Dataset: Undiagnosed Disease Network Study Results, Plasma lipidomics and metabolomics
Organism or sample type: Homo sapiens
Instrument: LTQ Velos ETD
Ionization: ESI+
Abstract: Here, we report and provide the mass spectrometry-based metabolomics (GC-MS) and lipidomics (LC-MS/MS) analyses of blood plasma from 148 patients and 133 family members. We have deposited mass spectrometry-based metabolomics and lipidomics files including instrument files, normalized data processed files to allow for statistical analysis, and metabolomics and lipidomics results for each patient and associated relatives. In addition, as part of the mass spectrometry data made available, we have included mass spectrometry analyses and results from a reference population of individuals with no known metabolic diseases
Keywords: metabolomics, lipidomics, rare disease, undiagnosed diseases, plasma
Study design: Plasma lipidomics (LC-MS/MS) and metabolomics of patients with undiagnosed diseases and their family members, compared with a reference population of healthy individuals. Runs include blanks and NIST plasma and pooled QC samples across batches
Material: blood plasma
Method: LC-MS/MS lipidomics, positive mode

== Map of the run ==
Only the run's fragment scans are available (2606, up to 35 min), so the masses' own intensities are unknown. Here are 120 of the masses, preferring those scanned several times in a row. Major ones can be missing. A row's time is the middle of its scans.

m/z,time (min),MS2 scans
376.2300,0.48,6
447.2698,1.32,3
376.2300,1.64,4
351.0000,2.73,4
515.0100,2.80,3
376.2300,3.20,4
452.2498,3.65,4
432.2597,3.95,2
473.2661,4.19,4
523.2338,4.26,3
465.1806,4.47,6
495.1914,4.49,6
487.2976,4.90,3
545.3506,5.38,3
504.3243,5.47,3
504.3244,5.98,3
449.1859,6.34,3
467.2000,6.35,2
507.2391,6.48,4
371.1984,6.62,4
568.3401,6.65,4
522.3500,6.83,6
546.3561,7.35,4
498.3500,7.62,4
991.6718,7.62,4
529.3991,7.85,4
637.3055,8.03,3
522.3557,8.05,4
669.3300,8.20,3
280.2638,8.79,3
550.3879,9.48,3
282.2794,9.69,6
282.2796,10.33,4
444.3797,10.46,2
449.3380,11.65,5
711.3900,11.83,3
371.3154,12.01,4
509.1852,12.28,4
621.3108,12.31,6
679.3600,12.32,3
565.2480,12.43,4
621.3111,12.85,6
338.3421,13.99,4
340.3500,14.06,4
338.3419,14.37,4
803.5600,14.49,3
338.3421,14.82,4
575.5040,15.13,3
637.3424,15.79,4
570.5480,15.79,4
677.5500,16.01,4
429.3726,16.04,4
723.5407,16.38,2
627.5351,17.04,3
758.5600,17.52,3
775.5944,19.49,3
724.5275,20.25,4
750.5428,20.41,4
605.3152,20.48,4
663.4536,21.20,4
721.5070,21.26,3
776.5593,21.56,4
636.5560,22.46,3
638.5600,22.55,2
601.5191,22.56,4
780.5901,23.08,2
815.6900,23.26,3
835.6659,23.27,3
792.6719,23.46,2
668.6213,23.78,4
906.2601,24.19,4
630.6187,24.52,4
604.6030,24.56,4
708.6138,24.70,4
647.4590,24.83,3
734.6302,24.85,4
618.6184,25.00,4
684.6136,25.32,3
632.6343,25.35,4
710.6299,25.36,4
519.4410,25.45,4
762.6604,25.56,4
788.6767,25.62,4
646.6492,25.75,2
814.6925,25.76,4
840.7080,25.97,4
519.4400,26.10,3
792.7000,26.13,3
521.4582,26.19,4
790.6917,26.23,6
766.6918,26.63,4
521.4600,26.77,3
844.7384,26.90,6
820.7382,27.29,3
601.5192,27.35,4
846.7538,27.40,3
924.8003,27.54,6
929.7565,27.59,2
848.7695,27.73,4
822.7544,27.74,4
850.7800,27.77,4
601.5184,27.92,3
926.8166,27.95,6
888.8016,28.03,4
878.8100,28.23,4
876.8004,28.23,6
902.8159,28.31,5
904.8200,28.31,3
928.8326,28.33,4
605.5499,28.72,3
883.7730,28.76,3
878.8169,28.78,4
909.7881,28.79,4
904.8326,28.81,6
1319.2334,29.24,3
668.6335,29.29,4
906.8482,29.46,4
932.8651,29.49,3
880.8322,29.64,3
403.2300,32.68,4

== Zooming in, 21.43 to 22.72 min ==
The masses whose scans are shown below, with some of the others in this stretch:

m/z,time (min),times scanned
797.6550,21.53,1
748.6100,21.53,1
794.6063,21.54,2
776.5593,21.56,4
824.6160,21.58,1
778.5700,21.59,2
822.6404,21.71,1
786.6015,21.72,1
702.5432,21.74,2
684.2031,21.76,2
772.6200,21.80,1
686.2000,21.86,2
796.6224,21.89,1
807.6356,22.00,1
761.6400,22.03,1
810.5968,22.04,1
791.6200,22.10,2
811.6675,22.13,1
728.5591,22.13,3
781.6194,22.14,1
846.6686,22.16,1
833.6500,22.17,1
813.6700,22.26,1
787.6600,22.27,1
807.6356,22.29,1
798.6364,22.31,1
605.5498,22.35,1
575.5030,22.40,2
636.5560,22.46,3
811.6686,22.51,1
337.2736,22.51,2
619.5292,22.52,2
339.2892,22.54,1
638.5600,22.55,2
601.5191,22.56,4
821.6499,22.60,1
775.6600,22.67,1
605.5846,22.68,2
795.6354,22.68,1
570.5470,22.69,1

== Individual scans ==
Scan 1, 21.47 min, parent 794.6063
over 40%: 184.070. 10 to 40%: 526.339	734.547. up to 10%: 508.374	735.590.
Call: Ion formula C46H85NO7P+; adduct and structure open.

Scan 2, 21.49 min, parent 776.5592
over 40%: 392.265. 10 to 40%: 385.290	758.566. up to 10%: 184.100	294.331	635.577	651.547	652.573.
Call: Best ion formula, uncertain: C45H79NO7P+. A better scan would help confirm this.

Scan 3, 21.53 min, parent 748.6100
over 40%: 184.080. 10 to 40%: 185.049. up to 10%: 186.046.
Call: Best ion formula, uncertain: C42H85NO7P+. What was isolated is the M+2 isotope of that ion.

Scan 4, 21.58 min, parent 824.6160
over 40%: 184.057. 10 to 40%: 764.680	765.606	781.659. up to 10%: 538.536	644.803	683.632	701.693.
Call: Best ion formula, uncertain: C47H87NO8P+. A better scan would help confirm this.

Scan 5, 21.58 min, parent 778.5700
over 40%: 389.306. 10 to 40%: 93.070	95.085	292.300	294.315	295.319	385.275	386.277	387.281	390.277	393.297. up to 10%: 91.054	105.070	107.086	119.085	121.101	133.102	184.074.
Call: Best ion formula, uncertain: C45H81NO7P+. A better scan would help confirm this.
Peaks: 390.277 = C20H41NO4P+; 389.306 = C25H41O3+; 385.275 = C25H37O3+; 294.315 = C20H40N+; 292.300 = C20H38N+; 184.074 = C5H15NO4P+; 133.102 = C10H13+; 121.101 = C9H13+; 119.085 = C9H11+; 107.086 = C8H11+; 105.070 = C8H9+; 95.085 = C7H11+; 93.070 = C7H9+; 91.054 = C7H7+

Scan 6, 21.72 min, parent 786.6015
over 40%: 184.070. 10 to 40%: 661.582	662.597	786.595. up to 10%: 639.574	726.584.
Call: Ion formula C44H85NO8P+; adduct and structure open.

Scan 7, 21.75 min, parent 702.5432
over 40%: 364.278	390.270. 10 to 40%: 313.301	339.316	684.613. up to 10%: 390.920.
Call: Ion formula C39H77NO7P+; adduct and structure open. Class: Glycerophospholipids. A better scan would help confirm this.

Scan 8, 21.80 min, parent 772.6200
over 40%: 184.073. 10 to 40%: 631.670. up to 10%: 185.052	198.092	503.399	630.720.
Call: [M+H]+ of PC O-36:2, C44H86NO7P (rule-based lipid annotation). Sum composition; the individual chains are not resolved.
Peaks: 184.073 = C5H15NO4P+

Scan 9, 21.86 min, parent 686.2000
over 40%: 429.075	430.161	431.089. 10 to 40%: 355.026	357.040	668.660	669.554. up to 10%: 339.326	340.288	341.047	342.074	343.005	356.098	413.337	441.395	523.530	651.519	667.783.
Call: Likely siloxane background ion. A better scan would help confirm this.

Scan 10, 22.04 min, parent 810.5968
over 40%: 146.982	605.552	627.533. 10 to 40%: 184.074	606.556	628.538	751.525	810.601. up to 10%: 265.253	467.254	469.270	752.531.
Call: Ion formula C44H86NNaO8P+; adduct and structure open. Class: Glycerophospholipids.
Peaks: 810.601 = C44H86NNaO8P+ (precursor); 751.525 = C41H77NaO8P+; 605.552 = C39H73O4+; 467.254 = C23H41NaO6P+; 146.982 = C2H5NaO4P+

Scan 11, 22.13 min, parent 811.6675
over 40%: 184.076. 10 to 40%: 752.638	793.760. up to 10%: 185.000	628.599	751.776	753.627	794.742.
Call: Ion C47H92N2O6P+, likely [M+H]+ of C47H91N2O6P; structure open. Class: Sphingolipids.
Peaks: 753.627 = C44H86N2O5P+; 185.000 = C7H6O4P+; 184.076 = C12H10NO+

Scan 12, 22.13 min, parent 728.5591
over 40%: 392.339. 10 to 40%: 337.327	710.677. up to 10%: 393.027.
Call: Best ion formula, uncertain: C41H79NO7P+. A better scan would help confirm this.

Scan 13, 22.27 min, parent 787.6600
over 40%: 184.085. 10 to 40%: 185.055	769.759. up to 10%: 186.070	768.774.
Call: A weak lead: SM 40:2;O2, C45H89N2O6P, [M+H]+. What was isolated is the M+2 isotope of that ion.

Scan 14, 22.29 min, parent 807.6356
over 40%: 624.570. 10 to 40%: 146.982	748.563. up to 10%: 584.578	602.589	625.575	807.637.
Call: A weak lead: SM 40:2;O2, C45H89N2O6P, [M+Na]+.
Peaks: 807.637 = C45H89N2NaO6P+ (precursor); 748.563 = C42H80NNaO6P+; 146.982 = C2H5NaO4P+

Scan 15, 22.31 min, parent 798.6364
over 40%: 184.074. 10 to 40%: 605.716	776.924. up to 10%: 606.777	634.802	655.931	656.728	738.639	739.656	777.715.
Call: Level 3: PC O-38:3 | C46H88NO7P | [M+H]+. Only the total of carbons and double bonds is known.
Peaks: 184.074 = C5H15NO4P+

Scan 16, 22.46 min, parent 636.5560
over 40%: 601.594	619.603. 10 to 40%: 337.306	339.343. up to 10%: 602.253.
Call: Likely inorganic or metal-containing ion.

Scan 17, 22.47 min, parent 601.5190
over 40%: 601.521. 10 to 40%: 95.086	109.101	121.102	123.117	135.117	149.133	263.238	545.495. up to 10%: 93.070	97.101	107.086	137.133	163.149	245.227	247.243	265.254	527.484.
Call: Best ion formula, uncertain: C39H69O4+.
Peaks: 601.521 = C39H69O4+ (precursor); 545.495 = C36H65O3+; 527.484 = C36H63O2+; 265.254 = C18H33O+; 263.238 = C18H31O+; 247.243 = C18H31+; 245.227 = C18H29+; 163.149 = C12H19+; 149.133 = C11H17+; 137.133 = C10H17+; 135.117 = C10H15+; 123.117 = C9H15+; 121.102 = C9H13+; 109.101 = C8H13+; 107.086 = C8H11+; 97.101 = C7H13+; 95.086 = C7H11+; 93.070 = C7H9+

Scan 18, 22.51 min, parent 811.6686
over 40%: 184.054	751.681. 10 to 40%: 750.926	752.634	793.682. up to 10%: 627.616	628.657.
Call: Best ion formula, uncertain: C47H92N2O6P+. A better scan would help confirm this.

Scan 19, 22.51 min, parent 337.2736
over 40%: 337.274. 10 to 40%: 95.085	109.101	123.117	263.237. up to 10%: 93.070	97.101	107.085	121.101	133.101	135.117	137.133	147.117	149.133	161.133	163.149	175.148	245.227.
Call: Ion formula C21H37O3+; adduct and structure open.
Peaks: 337.274 = C21H37O3+ (precursor); 263.237 = C18H31O+; 245.227 = C18H29+; 175.148 = C13H19+; 163.149 = C12H19+; 161.133 = C12H17+; 149.133 = C11H17+; 147.117 = C11H15+; 137.133 = C10H17+; 135.117 = C10H15+; 133.101 = C10H13+; 123.117 = C9H15+; 121.101 = C9H13+; 109.101 = C8H13+; 107.085 = C8H11+; 97.101 = C7H13+; 95.085 = C7H11+; 93.070 = C7H9+

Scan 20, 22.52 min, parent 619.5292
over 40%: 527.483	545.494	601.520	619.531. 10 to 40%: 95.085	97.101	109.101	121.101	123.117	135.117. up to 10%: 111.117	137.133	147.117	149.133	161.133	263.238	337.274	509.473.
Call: Ion C39H71O5+, likely [M+H]+ of C39H70O5; structure open.
Peaks: 619.531 = C39H71O5+ (precursor); 601.520 = C39H69O4+; 545.494 = C36H65O3+; 527.483 = C36H63O2+; 509.473 = C36H61O+; 337.274 = C21H37O3+; 263.238 = C18H31O+; 161.133 = C12H17+; 149.133 = C11H17+; 147.117 = C11H15+; 137.133 = C10H17+; 135.117 = C10H15+; 123.117 = C9H15+; 121.101 = C9H13+; 111.117 = C8H15+; 109.101 = C8H13+; 97.101 = C7H13+; 95.085 = C7H11+

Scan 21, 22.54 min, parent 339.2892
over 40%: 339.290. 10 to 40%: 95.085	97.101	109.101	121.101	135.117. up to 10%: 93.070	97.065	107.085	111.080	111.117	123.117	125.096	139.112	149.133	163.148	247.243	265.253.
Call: Ion C21H39O3+, likely [M+H-H2O]+ of C21H40O4; structure open.
Peaks: 339.290 = C21H39O3+ (precursor); 265.253 = C18H33O+; 247.243 = C18H31+; 163.148 = C12H19+; 149.133 = C11H17+; 139.112 = C9H15O+; 135.117 = C10H15+; 125.096 = C8H13O+; 123.117 = C9H15+; 121.101 = C9H13+; 111.117 = C8H15+; 111.080 = C7H11O+; 109.101 = C8H13+; 107.085 = C8H11+; 97.101 = C7H13+; 97.065 = C6H9O+; 95.085 = C7H11+; 93.070 = C7H9+

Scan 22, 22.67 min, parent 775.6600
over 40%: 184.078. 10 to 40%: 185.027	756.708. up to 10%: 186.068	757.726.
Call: Best ion formula, uncertain: C44H90N2O6P+. What was isolated is the M+2 isotope of that ion.

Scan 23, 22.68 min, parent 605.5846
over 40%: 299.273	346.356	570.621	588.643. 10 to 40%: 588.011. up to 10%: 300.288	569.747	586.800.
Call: Likely inorganic or metal-containing ion. A better scan would help confirm this.

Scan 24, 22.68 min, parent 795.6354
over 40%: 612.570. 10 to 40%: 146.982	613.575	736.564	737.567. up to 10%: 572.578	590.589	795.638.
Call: Ion C44H89N2NaO6P+, likely [M+Na]+ of C44H89N2O6P; structure open. Class: Sphingolipids.
Peaks: 795.638 = C44H89N2NaO6P+ (precursor); 736.564 = C41H80NNaO6P+; 146.982 = C2H5NaO4P+

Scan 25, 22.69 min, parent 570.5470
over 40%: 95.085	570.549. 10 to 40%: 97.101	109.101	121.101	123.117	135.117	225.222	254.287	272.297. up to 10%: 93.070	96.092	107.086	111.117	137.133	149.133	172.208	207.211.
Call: Formula candidates: C35H72NO4+ 0.54. If C35H72NO4+: peaks explained: 225.222 C15H29O+, 207.211 C15H27+, 149.133 C11H17+, 137.133 C10H17+, 135.117 C10H15+, 123.117 C9H15+, 121.101 C9H13+, 111.117 C8H15+, 109.101 C8H13+, 107.086 C8H11+, 97.101 C7H13+, 95.085 C7H11+, 93.070 C7H9+.

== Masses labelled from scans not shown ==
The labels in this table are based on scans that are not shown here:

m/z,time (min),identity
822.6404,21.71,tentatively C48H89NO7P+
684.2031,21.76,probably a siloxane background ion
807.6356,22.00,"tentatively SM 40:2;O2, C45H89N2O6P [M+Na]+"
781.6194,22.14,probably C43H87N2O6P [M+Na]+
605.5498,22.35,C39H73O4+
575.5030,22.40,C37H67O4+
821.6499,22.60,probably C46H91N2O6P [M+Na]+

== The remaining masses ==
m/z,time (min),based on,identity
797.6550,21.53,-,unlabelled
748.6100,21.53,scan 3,perhaps an isotope peak of C42H85NO7P+
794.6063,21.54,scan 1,probably C46H85NO7P+
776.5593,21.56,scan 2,tentatively C45H79NO7P+
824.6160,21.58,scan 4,tentatively C47H87NO8P+
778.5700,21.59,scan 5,tentatively C45H81NO7P+
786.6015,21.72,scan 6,probably C44H85NO8P+
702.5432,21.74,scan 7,probably C39H77NO7P+
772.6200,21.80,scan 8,"PC O-36:2, C44H86NO7P [M+H]+"
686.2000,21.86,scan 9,probably a siloxane background ion
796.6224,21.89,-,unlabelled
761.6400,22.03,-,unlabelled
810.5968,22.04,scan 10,C44H86NNaO8P+
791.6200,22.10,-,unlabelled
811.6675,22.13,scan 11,probably C47H91N2O6P [M+H]+
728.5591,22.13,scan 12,tentatively C41H79NO7P+
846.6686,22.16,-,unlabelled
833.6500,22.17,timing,probably [M+Na]+ of the molecule that gives 811.6675 (C47H91N2O6P)
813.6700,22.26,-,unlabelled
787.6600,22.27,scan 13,perhaps an isotope peak of C45H90N2O6P+
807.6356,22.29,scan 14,"tentatively SM 40:2;O2, C45H89N2O6P [M+Na]+"
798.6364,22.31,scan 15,"PC O-38:3, C46H88NO7P [M+H]+"
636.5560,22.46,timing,probably [M+NH4]+ of the molecule that gives 619.5292 (C39H70O5)
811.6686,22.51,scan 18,tentatively C47H92N2O6P+
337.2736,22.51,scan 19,C21H37O3+
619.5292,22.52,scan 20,probably C39H70O5 [M+H]+
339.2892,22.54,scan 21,probably C21H40O4 [M+H-H2O]+
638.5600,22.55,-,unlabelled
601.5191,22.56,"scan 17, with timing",probably [M+H-H2O]+ of the molecule that gives 619.5292 (C39H70O5)
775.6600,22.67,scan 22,perhaps an isotope peak of C44H90N2O6P+
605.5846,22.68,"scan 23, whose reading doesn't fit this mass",unlabelled
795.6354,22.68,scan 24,probably C44H89N2O6P [M+Na]+
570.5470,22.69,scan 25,unlabelled

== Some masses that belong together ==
- At 22.13 min, 2 masses probably come from one molecule, C47H91N2O6P: 811.6675 [M+H]+ and 833.6500 [M+Na]+.
- At 22.52 min, 3 masses probably come from one molecule, C39H70O5: 619.5292 [M+H]+, 636.5560 [M+NH4]+ and 601.5191 [M+H-H2O]+.